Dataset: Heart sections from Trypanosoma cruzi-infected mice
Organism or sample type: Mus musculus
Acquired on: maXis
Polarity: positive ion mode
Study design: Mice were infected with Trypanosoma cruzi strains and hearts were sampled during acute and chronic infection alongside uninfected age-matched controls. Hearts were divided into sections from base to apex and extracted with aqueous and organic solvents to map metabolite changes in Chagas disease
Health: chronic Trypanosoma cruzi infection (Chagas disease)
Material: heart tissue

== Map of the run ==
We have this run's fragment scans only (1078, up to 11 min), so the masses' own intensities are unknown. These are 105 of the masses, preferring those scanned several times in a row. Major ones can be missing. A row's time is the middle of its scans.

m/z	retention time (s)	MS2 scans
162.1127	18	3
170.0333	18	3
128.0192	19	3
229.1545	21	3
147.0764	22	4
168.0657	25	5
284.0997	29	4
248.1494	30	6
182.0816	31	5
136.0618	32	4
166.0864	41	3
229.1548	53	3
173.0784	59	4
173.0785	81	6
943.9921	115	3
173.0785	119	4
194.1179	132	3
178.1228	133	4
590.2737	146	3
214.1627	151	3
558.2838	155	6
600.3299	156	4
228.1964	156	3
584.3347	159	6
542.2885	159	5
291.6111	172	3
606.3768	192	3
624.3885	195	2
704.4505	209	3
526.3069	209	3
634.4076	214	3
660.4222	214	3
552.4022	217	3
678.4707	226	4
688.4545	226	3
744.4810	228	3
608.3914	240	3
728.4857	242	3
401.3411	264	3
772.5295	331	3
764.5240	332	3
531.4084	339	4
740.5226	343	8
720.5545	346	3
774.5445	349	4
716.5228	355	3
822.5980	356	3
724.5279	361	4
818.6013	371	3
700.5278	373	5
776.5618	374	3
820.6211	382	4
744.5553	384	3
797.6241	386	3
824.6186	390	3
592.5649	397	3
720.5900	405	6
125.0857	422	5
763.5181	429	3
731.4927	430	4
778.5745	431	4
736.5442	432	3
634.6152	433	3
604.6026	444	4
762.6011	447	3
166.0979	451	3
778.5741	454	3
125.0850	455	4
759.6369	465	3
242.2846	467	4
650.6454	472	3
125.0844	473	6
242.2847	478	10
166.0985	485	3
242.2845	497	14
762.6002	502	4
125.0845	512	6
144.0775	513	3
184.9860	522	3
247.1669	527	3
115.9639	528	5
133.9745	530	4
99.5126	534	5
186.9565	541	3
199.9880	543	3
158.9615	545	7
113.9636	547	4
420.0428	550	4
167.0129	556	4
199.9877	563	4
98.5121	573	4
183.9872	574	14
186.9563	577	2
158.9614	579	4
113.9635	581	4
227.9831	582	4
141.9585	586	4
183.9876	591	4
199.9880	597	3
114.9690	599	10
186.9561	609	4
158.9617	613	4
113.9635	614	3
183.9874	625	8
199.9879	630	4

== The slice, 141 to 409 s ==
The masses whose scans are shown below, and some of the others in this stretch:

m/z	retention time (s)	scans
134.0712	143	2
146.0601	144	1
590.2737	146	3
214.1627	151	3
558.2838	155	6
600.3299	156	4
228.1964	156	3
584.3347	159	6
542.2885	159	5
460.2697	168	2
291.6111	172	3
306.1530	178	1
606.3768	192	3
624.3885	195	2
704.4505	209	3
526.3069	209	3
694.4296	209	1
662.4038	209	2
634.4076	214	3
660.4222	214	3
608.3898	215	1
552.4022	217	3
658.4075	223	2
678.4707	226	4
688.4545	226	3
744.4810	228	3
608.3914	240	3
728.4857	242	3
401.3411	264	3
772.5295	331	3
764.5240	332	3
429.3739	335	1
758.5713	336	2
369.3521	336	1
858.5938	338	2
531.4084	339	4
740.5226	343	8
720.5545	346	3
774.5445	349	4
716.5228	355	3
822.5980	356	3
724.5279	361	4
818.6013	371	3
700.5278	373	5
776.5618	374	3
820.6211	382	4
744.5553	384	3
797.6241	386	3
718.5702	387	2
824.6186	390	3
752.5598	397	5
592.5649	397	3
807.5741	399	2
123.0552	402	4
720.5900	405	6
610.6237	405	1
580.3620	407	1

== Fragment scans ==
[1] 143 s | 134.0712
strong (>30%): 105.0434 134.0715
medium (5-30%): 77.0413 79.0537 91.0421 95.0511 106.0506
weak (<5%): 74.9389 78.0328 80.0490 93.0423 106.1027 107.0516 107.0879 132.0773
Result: C7H8N3+; most likely C7H7N3 as [M+H]+. No structure assigned.
Chance of each structure for C7H7N3 [M+H]+: 4-Methyl-1H-benzotriazole, Cc1cccc2n[nH]nc12: 0.31; 1-Methylbenzotriazole, Cn1nnc2ccccc21: 0.05; other: 0.64

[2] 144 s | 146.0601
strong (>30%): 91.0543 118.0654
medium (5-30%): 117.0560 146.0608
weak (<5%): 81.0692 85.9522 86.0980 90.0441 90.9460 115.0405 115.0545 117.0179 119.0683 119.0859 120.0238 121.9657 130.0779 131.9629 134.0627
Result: Composition C9H8NO+; not identified further.

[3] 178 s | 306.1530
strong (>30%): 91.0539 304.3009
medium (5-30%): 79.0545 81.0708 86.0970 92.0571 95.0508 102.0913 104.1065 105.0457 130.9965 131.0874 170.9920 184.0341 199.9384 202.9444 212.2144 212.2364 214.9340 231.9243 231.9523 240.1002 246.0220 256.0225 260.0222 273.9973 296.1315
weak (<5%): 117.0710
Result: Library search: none. No formula scored well. Small ions: 104.1065 C5H14NO+, 91.0539 C7H7+, 86.0970 C5H12N+, 81.0708 C6H9+, 79.0545 C6H7+.

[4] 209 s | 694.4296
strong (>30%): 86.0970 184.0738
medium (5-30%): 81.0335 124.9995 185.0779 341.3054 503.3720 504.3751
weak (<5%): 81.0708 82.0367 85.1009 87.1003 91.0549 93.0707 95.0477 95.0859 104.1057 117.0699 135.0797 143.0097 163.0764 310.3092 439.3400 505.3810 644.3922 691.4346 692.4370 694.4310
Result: Level 4: C34H64NO11P | [M+H]+.

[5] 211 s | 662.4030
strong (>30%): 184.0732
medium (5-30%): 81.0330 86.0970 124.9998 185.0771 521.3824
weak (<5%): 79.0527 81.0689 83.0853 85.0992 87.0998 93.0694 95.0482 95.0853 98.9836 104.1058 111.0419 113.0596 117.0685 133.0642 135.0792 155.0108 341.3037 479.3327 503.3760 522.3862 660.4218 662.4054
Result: Composition C33H61NO10P+; not identified further. Class: Glycerophospholipids.

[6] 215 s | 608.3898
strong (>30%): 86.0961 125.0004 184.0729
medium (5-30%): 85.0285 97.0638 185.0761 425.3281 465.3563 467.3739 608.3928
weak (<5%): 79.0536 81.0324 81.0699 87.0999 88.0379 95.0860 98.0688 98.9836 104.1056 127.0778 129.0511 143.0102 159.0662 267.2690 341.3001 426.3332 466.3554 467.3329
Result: Composition C30H59NO9P+; not identified further. Class: Glycerophospholipids.

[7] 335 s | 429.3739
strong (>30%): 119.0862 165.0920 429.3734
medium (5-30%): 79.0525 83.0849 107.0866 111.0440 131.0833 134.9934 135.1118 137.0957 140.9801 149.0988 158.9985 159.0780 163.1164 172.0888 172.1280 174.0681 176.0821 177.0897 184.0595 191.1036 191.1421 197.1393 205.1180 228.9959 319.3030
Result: Composition C29H49O2+; not identified further.

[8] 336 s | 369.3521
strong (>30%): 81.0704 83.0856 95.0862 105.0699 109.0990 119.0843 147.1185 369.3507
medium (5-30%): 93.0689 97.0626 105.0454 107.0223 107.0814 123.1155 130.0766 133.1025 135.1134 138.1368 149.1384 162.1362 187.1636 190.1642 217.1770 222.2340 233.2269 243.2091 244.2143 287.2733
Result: Composition C27H45+; not identified further.

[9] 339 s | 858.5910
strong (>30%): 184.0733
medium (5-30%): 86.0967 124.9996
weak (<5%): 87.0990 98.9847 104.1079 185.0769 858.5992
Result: Ion formula probably C46H85NO11P+. Class: Glycerophospholipids.

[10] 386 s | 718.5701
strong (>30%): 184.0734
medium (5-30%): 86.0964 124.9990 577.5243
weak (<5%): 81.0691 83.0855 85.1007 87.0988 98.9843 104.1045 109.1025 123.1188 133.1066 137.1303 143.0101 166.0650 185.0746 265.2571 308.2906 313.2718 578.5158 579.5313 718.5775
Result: C40H81NO7P+; most likely C40H80NO7P as [M+H]+. No structure assigned. Class: Glycerophospholipids.

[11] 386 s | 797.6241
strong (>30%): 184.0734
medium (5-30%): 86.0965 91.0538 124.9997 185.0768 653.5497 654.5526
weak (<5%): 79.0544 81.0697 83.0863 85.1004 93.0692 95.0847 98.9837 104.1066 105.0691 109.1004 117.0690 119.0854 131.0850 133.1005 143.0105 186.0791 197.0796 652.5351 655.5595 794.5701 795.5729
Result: Ion formula probably C45H86N2O7P+. Another ion of the same compound would help confirm this.

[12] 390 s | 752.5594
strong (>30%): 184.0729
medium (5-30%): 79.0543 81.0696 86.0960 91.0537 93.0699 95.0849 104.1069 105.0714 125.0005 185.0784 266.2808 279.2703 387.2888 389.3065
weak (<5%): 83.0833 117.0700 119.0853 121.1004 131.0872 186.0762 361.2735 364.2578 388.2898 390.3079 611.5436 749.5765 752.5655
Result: Ion formula probably C43H79NO7P+. Class: Glycerophospholipids. A better scan would help confirm this.

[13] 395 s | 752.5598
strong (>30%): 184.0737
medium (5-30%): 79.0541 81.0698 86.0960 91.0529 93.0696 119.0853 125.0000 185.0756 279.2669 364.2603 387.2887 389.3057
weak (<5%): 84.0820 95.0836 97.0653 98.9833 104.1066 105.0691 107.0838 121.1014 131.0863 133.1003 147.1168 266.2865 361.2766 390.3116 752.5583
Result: Composition C43H79NO7P+; not identified further. Class: Glycerophospholipids. A better scan would help confirm this.

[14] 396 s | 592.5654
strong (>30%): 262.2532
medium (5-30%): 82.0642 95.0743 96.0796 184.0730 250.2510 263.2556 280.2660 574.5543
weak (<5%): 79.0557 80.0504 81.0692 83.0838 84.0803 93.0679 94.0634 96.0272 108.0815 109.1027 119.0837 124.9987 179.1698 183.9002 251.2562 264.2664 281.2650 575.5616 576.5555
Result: Tentatively the lipid Cer 38:2;O2 (C38H73NO3, [M+H]+).

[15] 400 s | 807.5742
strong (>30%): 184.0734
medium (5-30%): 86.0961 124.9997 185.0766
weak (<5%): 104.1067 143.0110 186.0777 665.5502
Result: Tentatively the lipid PC 38:6 (C46H80NO8P, [M+H]+). What was isolated is the M+1 isotope of that ion.

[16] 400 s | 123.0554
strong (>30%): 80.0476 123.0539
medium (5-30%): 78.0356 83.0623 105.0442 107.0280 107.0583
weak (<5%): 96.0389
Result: Composition C6H7N2O+; not identified further. A better scan would help confirm this.

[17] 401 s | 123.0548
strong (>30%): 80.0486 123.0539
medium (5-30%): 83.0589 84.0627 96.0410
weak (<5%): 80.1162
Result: [M+H]+ of C6H6N2O, probably Nicotinamide, NC(=O)c1cccnc1. Class: Pyridines and derivatives.
Chance of each structure for C6H6N2O [M+H]+: Nicotinamide, NC(=O)c1cccnc1: 0.89; Isonicotinamide, NC(=O)c1ccncc1: 0.06; other: 0.05

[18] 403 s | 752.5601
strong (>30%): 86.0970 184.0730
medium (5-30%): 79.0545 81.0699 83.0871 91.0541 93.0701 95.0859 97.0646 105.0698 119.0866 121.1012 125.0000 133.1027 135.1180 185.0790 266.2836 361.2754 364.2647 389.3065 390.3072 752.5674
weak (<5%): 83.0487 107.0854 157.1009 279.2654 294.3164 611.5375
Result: Composition C43H79NO7P+; not identified further. Class: Glycerophospholipids. A better scan would help confirm this.

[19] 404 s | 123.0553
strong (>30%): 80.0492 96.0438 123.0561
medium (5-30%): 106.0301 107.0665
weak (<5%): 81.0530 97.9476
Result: [M+H]+ of C6H6N2O, probably Nicotinamide, NC(=O)c1cccnc1. Class: Pyridines and derivatives.
Chance of each structure for C6H6N2O [M+H]+: Nicotinamide, NC(=O)c1cccnc1: 0.87; other: 0.13

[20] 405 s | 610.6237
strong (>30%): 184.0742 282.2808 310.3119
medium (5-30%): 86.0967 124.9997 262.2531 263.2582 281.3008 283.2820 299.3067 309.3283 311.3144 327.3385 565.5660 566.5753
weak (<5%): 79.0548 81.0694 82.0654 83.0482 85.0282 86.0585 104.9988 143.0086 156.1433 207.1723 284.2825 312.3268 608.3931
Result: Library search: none. Candidate ion formulas, none certain: C38H80N3O2+ 0.35. Precursor loses C2H7N to 565.5660. Small ions: 86.0967 C5H12N+.

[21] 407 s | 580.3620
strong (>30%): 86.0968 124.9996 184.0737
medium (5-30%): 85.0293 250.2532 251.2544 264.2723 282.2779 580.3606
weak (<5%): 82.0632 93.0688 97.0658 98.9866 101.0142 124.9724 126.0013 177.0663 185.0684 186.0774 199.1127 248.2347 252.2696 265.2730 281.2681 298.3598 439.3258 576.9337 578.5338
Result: Probably PC 20:1;O, C28H54NO9P, as [M+H]+. A better scan would help confirm this.

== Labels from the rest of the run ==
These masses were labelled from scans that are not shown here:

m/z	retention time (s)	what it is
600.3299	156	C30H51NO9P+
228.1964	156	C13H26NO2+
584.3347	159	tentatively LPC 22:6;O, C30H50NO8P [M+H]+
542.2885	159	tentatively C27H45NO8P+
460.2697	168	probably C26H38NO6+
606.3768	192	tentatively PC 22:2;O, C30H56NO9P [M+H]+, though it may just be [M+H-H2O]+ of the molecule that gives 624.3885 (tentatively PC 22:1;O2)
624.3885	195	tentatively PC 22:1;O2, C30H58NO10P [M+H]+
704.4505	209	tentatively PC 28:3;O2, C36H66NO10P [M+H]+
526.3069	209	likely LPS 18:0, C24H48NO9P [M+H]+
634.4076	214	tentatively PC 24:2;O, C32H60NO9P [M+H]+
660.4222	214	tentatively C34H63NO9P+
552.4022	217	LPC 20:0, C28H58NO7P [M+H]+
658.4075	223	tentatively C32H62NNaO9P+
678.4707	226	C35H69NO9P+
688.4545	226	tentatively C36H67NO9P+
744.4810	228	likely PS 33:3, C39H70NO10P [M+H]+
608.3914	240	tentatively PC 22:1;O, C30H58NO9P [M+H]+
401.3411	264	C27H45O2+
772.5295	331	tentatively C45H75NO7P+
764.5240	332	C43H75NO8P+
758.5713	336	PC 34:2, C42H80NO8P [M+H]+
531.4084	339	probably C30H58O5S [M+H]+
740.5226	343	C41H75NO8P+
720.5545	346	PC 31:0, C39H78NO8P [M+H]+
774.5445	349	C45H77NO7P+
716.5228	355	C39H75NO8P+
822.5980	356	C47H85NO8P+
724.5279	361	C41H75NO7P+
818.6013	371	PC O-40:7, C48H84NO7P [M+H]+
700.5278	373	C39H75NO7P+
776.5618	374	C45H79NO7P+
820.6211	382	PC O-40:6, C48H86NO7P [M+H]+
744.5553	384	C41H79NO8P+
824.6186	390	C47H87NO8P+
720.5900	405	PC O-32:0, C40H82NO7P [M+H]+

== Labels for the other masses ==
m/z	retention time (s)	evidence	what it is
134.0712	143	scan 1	probably C7H7N3 [M+H]+
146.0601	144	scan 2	C9H8NO+
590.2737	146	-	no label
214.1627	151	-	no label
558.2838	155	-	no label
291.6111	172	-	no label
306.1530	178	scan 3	no label
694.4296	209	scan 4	probably C34H64NO11P [M+H]+
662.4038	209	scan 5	C33H61NO10P+
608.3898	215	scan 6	C30H59NO9P+
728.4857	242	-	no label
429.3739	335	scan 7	C29H49O2+
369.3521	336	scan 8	C27H45+
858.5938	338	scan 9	tentatively C46H85NO11P+
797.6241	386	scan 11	tentatively C45H86N2O7P+
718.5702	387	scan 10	probably C40H80NO7P [M+H]+
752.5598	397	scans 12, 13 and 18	tentatively C43H79NO7P+
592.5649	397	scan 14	tentatively Cer 38:2;O2, C38H73NO3 [M+H]+
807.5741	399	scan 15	perhaps an isotope peak of C46H81NO8P+
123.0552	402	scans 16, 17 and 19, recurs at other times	likely Nicotinamide, C6H6N2O [M+H]+ (perhaps background, or a peak's tail)
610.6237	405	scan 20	no label
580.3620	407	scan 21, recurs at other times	likely PC 20:1;O, C28H54NO9P [M+H]+ (perhaps background, or a peak's tail)